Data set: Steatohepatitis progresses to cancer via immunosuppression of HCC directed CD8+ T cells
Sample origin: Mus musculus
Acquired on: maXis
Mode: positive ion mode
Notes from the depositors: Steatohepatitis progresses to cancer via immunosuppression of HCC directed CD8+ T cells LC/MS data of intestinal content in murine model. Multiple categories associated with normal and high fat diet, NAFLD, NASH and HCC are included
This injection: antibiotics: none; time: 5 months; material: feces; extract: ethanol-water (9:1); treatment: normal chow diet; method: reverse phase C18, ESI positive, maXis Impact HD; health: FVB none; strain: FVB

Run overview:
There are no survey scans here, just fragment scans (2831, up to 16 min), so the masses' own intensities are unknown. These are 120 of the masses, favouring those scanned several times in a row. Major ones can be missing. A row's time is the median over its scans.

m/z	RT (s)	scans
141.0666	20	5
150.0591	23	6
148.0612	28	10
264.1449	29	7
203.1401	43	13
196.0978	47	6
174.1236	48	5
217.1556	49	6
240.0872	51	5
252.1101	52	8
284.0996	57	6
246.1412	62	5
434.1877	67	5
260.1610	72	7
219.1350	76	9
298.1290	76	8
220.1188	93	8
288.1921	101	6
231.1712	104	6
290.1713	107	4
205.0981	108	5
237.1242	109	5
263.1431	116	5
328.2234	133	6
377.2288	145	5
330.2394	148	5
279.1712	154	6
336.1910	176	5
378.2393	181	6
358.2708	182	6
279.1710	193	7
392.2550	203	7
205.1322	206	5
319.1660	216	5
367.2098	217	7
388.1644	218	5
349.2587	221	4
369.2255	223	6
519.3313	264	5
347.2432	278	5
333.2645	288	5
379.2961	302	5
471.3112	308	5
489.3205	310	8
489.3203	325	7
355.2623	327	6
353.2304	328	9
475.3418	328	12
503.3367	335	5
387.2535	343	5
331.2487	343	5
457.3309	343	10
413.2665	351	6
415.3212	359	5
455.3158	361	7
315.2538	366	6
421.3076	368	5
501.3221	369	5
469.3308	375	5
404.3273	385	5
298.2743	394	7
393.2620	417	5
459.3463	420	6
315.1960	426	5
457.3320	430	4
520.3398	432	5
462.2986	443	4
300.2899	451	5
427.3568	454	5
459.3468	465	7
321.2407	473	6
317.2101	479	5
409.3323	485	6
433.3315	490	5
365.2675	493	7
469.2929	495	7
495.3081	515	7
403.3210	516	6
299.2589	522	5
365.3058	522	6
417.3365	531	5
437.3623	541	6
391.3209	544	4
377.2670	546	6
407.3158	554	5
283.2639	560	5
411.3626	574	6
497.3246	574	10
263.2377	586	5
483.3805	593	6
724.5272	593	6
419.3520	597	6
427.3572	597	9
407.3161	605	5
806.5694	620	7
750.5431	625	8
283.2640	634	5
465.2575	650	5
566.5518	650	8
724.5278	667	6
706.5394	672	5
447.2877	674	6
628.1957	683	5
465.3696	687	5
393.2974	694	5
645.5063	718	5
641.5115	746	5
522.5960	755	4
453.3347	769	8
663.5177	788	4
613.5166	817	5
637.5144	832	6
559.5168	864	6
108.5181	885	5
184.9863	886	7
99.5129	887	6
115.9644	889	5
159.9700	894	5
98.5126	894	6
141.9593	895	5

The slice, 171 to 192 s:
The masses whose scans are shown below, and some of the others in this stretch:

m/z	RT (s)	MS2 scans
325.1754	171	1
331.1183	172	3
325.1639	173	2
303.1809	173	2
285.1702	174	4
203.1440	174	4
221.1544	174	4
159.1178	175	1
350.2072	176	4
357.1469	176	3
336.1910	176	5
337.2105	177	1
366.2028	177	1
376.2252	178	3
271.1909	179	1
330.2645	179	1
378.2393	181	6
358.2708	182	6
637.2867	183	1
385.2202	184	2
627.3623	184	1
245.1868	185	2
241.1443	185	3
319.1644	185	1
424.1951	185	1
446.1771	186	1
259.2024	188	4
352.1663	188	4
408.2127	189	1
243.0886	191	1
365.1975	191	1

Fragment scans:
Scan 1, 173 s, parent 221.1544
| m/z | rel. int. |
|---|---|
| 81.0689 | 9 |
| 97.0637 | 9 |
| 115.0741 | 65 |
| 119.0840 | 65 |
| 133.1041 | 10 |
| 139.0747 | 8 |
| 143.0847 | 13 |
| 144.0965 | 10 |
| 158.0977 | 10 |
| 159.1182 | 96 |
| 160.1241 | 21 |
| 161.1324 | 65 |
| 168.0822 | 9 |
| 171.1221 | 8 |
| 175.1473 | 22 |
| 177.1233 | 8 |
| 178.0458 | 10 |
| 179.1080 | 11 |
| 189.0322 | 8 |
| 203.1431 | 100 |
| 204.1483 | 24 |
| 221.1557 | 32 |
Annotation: Ion formula C14H21O2+; adduct and structure open. Confidence 0.99.
Assigned peaks: 221.1557 C14H21O2+ (precursor); 203.1431 C14H19O+ loss of H2O; 179.1080 C11H15O2+ loss of C3H6; 161.1324 C12H17+ loss of C2H4O2; 159.1182 C12H15+ loss of C2H6O2

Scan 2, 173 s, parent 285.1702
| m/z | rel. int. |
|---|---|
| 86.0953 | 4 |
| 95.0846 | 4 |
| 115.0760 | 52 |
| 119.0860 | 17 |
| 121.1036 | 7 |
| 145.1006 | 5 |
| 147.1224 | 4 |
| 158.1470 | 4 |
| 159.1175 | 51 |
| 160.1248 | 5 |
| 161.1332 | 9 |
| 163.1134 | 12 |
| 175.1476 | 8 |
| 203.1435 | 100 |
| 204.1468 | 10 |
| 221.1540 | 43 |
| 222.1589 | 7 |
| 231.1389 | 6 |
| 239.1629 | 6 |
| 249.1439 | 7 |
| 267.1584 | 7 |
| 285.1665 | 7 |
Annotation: Ion C15H25O5+, likely [M+H]+ of C15H24O5; structure open. Confidence 0.74.
Assigned peaks: 231.1389 C15H19O2+ loss of 3 H2O; 221.1540 C14H21O2+ loss of CH2O2 + H2O; 203.1435 C14H19O+; 163.1134 C11H15O+; 161.1332 C12H17+; 159.1175 C12H15+; 119.0860 C9H11+; 115.0760 C6H11O2+

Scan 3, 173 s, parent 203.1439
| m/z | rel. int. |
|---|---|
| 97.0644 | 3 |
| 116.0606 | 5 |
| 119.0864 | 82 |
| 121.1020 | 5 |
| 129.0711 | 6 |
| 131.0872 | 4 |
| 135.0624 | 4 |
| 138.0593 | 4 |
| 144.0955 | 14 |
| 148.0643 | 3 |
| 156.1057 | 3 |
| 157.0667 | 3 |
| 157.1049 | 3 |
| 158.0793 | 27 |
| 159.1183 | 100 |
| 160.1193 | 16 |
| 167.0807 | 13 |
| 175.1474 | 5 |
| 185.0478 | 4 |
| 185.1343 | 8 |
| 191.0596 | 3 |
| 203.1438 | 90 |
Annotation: Ion formula C14H19O+; adduct and structure open. A better scan would help confirm this. Confidence 0.94.
Assigned peaks: 203.1438 C14H19O+ (precursor); 185.1343 C14H17+ loss of H2O; 159.1183 C12H15+ loss of C2H4O; 129.0711 C10H9+ loss of C4H10O; 121.1020 C9H13+ loss of C5H6O; 119.0864 C9H11+ loss of C5H8O

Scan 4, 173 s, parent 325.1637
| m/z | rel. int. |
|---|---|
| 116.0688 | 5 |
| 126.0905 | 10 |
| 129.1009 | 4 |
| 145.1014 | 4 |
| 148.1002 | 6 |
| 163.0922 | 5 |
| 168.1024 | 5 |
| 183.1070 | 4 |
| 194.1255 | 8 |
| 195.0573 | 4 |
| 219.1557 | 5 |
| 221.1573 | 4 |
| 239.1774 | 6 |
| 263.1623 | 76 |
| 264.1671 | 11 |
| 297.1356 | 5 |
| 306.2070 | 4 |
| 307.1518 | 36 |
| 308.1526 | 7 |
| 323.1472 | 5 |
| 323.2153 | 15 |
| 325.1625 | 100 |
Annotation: Ion formula probably C15H26NaO6+. Another ion of the same compound would help confirm this. Confidence 0.71.
Assigned peaks: 325.1625 C15H26NaO6+ (precursor); 307.1518 C15H24NaO5+ loss of H2O; 263.1623 C14H24NaO3+ loss of CH2O3; 145.1014 C11H13+

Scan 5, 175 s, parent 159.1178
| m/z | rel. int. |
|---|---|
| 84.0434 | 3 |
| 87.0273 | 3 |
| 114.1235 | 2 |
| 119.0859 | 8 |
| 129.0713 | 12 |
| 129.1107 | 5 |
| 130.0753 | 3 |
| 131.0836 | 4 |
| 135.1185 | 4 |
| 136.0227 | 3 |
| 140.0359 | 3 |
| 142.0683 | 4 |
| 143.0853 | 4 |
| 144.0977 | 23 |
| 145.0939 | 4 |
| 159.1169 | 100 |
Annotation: Ion formula C12H15+; adduct and structure open. Possibly formed in the source.

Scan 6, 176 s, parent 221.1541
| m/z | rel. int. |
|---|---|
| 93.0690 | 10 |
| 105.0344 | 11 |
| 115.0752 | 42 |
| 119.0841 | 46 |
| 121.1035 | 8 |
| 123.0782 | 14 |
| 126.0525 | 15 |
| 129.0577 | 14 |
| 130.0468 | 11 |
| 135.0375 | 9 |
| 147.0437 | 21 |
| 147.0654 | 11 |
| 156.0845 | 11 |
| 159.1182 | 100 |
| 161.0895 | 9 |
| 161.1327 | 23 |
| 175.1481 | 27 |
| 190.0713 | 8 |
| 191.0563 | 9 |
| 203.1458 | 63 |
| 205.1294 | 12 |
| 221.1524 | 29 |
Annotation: Ion formula C14H21O2+; adduct and structure open.

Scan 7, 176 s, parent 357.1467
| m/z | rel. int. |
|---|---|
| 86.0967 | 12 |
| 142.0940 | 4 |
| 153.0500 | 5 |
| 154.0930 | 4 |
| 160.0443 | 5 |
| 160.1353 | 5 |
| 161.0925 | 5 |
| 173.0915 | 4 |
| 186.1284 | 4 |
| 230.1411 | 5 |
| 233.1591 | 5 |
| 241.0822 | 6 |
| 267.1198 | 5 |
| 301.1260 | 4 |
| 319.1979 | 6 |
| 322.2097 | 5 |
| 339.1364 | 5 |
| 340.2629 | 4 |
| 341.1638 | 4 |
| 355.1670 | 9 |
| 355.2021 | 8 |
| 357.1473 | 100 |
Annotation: Ion formula probably C14H26N2NaO5S+. Another ion of the same compound would help confirm this.

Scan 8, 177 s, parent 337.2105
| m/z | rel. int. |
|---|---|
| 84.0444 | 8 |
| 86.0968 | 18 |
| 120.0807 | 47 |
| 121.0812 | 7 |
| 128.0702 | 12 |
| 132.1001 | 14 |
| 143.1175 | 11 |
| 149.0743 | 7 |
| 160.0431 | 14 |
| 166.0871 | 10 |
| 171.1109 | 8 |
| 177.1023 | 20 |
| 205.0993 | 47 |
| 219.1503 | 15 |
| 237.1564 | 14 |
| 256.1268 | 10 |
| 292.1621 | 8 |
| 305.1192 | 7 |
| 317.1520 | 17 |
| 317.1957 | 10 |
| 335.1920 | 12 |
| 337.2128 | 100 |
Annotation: Small ions: 120.0807 C8H10N+, 86.0968 C5H12N+, 84.0444 C4H6NO+. Possible markers: 120.0807 (phenylalanine immonium), 86.0968 (leucine or isoleucine immonium), 84.0444 (glutamate or glutamine fragment). No formula scored well. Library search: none.

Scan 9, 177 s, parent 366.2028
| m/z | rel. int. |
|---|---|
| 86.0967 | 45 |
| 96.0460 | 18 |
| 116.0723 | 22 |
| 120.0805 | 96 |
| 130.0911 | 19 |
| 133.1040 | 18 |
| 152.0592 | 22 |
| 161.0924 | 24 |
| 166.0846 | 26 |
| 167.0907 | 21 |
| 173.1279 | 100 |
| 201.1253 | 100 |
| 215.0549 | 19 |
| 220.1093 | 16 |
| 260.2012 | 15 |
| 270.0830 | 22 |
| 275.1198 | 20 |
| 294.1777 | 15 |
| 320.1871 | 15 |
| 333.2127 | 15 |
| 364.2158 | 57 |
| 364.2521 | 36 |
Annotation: Ion C18H28N3O5+, likely [M+H]+ of C18H27N3O5; structure open.

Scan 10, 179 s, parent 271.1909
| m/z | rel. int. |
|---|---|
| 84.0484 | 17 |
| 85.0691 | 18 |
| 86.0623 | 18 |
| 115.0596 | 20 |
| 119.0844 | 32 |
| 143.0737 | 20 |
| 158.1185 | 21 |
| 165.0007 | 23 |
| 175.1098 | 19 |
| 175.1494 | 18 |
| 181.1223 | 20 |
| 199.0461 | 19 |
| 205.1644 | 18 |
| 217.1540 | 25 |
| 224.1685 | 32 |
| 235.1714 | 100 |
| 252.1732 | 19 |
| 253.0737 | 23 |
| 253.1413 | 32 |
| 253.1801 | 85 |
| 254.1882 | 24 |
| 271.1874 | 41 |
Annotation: Ion C15H27O4+, likely [M+H]+ of C15H26O4; structure open. Some main peaks are unassigned, so the spectrum may be mixed.

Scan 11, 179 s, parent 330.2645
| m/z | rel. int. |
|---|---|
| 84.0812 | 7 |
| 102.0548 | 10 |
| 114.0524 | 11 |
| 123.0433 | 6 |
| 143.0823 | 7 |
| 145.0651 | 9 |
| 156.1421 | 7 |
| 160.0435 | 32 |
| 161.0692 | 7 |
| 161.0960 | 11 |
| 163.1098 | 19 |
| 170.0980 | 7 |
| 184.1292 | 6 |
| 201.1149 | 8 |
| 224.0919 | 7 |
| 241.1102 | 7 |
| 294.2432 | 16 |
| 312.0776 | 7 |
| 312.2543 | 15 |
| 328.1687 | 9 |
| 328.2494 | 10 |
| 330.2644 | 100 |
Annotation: Ion formula probably C18H36NO4+.

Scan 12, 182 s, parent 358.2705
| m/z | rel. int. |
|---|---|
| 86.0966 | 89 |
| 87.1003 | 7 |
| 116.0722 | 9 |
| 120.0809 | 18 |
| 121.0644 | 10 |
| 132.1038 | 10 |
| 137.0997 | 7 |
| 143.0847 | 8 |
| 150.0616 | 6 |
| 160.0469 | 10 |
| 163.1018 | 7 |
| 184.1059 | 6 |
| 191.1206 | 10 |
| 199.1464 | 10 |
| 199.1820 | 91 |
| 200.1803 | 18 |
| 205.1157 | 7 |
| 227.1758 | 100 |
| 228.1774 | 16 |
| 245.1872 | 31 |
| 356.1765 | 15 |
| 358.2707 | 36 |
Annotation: Ion formula C18H36N3O4+; adduct and structure open. A better scan would help confirm this. Confidence 0.91.
Possible structures for C18H35N3O4 [M+H]+ (probability): Ile-Ile-Ile, CCC(C)C(N)C(=O)NC(C(=O)NC(C(=O)O)C(C)CC)C(C)CC 0.10; Leu-leu-leu, CC(C)CC(N)C(=O)NC(CC(C)C)C(=O)NC(CC(C)C)C(=O)O 0.09; Leu-Ile-Ile, CCC(C)C(NC(=O)C(NC(=O)C(N)CC(C)C)C(C)CC)C(=O)O 0.05; Ile-Ile-Leu, CCC(C)C(N)C(=O)NC(C(=O)NC(CC(C)C)C(=O)O)C(C)CC 0.05; Leu-Leu-Ile, CCC(C)C(NC(=O)C(CC(C)C)NC(=O)C(N)CC(C)C)C(=O)O 0.04; something else 0.67
Assigned peaks: 358.2707 C18H36N3O4+ (precursor); 245.1872 C12H25N2O3+; 227.1758 C12H23N2O2+; 199.1820 C11H23N2O+; 120.0809 C8H10N+; 116.0722 C5H10NO2+; 86.0966 C5H12N+

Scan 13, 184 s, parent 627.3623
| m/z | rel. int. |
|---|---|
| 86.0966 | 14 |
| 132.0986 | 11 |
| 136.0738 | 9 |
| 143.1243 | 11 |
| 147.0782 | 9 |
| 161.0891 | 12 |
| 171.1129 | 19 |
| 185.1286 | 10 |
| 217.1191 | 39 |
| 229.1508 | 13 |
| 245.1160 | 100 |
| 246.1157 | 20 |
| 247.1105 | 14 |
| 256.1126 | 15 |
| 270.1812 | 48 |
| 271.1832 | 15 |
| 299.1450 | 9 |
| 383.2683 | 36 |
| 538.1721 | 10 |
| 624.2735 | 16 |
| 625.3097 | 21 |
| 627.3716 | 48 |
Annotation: Small ions: 86.0966 C5H12N+. No formula scored well. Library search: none.

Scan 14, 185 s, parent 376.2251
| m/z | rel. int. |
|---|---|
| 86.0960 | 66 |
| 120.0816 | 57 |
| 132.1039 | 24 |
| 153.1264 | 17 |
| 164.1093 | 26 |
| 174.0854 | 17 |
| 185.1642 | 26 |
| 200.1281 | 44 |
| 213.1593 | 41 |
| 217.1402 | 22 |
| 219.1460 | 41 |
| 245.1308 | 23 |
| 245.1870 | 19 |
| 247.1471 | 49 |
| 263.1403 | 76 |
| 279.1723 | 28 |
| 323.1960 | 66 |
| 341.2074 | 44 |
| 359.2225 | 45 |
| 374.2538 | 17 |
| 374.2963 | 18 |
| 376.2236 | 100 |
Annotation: Ion formula probably C20H30N3O4+. A better scan would help confirm this.

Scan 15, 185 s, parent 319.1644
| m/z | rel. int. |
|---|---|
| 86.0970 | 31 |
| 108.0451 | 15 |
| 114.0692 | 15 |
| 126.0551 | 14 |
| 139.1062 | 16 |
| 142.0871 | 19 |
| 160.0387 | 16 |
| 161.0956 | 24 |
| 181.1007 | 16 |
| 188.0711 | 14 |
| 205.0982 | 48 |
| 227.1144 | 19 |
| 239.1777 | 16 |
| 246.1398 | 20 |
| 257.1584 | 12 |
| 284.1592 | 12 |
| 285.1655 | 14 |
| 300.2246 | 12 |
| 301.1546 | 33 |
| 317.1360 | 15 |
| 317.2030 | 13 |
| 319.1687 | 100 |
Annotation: Ion formula probably C17H23N2O4+. A better scan would help confirm this.

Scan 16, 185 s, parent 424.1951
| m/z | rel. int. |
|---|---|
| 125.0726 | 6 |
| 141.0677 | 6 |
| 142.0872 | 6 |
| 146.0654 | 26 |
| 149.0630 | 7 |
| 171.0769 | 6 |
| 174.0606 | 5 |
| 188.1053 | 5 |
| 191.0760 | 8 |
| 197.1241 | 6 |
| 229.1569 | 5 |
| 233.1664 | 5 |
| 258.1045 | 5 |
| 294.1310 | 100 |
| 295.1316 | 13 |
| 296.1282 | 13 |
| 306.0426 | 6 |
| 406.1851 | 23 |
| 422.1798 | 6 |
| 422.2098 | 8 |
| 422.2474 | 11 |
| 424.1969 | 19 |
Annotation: Precursor loses H2O to 406.1851. Small ions: 171.0769 C7H11N2O3+, 142.0872 C7H12NO2+. No formula scored well. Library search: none.

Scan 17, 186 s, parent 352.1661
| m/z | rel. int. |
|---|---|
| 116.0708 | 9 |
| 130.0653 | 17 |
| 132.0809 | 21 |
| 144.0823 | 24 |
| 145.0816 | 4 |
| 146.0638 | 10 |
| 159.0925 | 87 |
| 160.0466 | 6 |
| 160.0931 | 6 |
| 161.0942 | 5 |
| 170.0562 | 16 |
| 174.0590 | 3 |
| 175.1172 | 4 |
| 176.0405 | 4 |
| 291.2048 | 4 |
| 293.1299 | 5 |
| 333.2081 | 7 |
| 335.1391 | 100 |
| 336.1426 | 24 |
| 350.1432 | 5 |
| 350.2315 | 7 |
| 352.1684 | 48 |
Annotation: Level 3: C20H21N3O3 | [M+H]+ | Trp-Phe or isomer | NC(Cc1c[nH]c2ccccc12)C(=O)NC(Cc1ccccc1)C(=O)O. (Organic acids and derivatives > Carboxylic acids and derivatives).
Assigned peaks: 352.1684 C20H22N3O3+ (precursor); 335.1391 C20H19N2O3+ loss of NH3; 293.1299 C18H17N2O2+ loss of C2H5NO; 170.0562 C6H8N3O3+; 159.0925 C10H11N2+; 144.0823 C10H10N+; 132.0809 C9H10N+; 130.0653 C9H8N+

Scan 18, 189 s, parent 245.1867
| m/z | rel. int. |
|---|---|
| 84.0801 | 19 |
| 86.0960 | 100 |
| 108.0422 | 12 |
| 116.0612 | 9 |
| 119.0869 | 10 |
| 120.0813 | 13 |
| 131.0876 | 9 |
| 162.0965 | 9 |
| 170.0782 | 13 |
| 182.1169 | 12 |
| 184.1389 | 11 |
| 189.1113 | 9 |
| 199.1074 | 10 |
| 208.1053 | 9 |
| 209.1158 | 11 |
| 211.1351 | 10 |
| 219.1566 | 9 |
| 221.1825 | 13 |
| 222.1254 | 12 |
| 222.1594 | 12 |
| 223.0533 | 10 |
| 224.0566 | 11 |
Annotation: Ion formula probably C12H25N2O3+.

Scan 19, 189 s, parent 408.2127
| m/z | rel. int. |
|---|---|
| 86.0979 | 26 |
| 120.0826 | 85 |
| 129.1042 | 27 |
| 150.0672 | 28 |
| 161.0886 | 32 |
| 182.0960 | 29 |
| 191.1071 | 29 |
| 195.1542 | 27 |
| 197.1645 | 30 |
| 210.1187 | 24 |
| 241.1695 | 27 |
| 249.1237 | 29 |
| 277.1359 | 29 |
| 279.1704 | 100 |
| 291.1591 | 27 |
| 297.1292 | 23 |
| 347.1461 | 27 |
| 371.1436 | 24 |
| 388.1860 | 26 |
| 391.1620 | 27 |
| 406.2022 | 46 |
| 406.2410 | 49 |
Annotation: Precursor loses C5H7NO3 to 279.1704. No formula scored well. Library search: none.

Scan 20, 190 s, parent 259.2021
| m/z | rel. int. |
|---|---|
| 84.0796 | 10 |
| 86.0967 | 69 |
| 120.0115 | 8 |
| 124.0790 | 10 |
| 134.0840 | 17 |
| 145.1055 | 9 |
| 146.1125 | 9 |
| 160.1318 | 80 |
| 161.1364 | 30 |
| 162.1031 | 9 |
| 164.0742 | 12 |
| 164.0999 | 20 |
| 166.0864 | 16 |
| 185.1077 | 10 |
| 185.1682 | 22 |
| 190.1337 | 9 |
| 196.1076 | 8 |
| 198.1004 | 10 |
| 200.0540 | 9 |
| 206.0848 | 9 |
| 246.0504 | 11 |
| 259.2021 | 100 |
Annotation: Ion formula C13H27N2O3+; adduct and structure open. A better scan would help confirm this.

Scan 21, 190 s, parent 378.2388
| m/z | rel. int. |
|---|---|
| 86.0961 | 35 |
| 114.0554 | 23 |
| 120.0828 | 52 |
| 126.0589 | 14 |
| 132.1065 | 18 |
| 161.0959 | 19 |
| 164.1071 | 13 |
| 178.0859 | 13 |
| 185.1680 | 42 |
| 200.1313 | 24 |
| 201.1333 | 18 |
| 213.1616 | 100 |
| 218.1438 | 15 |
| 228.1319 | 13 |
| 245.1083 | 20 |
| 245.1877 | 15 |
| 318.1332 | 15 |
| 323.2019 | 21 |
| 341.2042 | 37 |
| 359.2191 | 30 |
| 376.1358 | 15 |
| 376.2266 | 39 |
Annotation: Ion formula probably C20H32N3O4+.

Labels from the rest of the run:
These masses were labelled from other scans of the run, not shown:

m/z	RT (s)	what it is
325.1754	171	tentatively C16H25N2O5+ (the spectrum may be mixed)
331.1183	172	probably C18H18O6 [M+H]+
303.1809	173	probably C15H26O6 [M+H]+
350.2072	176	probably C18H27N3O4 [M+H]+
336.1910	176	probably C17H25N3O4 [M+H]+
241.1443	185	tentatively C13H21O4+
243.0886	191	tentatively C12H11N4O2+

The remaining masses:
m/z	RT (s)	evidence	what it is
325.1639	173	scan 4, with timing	probably [M+Na]+ of the molecule that gives 303.1809 (C15H26O6)
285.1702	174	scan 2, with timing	probably [M+H-H2O]+ of the molecule that gives 303.1809 (C15H26O6)
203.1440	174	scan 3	probably C14H19O+
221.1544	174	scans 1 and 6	C14H21O2+
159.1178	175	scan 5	probably C12H15+
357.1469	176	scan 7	tentatively C14H26N2NaO5S+
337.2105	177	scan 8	no label
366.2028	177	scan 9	probably C18H27N3O5 [M+H]+
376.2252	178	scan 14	tentatively C20H30N3O4+
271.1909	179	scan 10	probably C15H26O4 [M+H]+ (the spectrum may be mixed)
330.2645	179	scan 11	tentatively C18H36NO4+
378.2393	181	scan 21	tentatively C20H32N3O4+
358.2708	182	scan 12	probably C18H36N3O4+
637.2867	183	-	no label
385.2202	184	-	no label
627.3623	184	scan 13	no label
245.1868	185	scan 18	tentatively C12H25N2O3+
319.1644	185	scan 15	tentatively C17H23N2O4+
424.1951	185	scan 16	no label
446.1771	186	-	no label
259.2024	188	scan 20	probably C13H27N2O3+
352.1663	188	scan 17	tentatively Trp-Phe or an isomer, C20H21N3O3 [M+H]+
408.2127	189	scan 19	no label
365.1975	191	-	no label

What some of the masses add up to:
- At 173 s, 3 masses probably come from one molecule, C15H26O6: 303.1809 [M+H]+, 325.1639 [M+Na]+ and 285.1702 [M+H-H2O]+.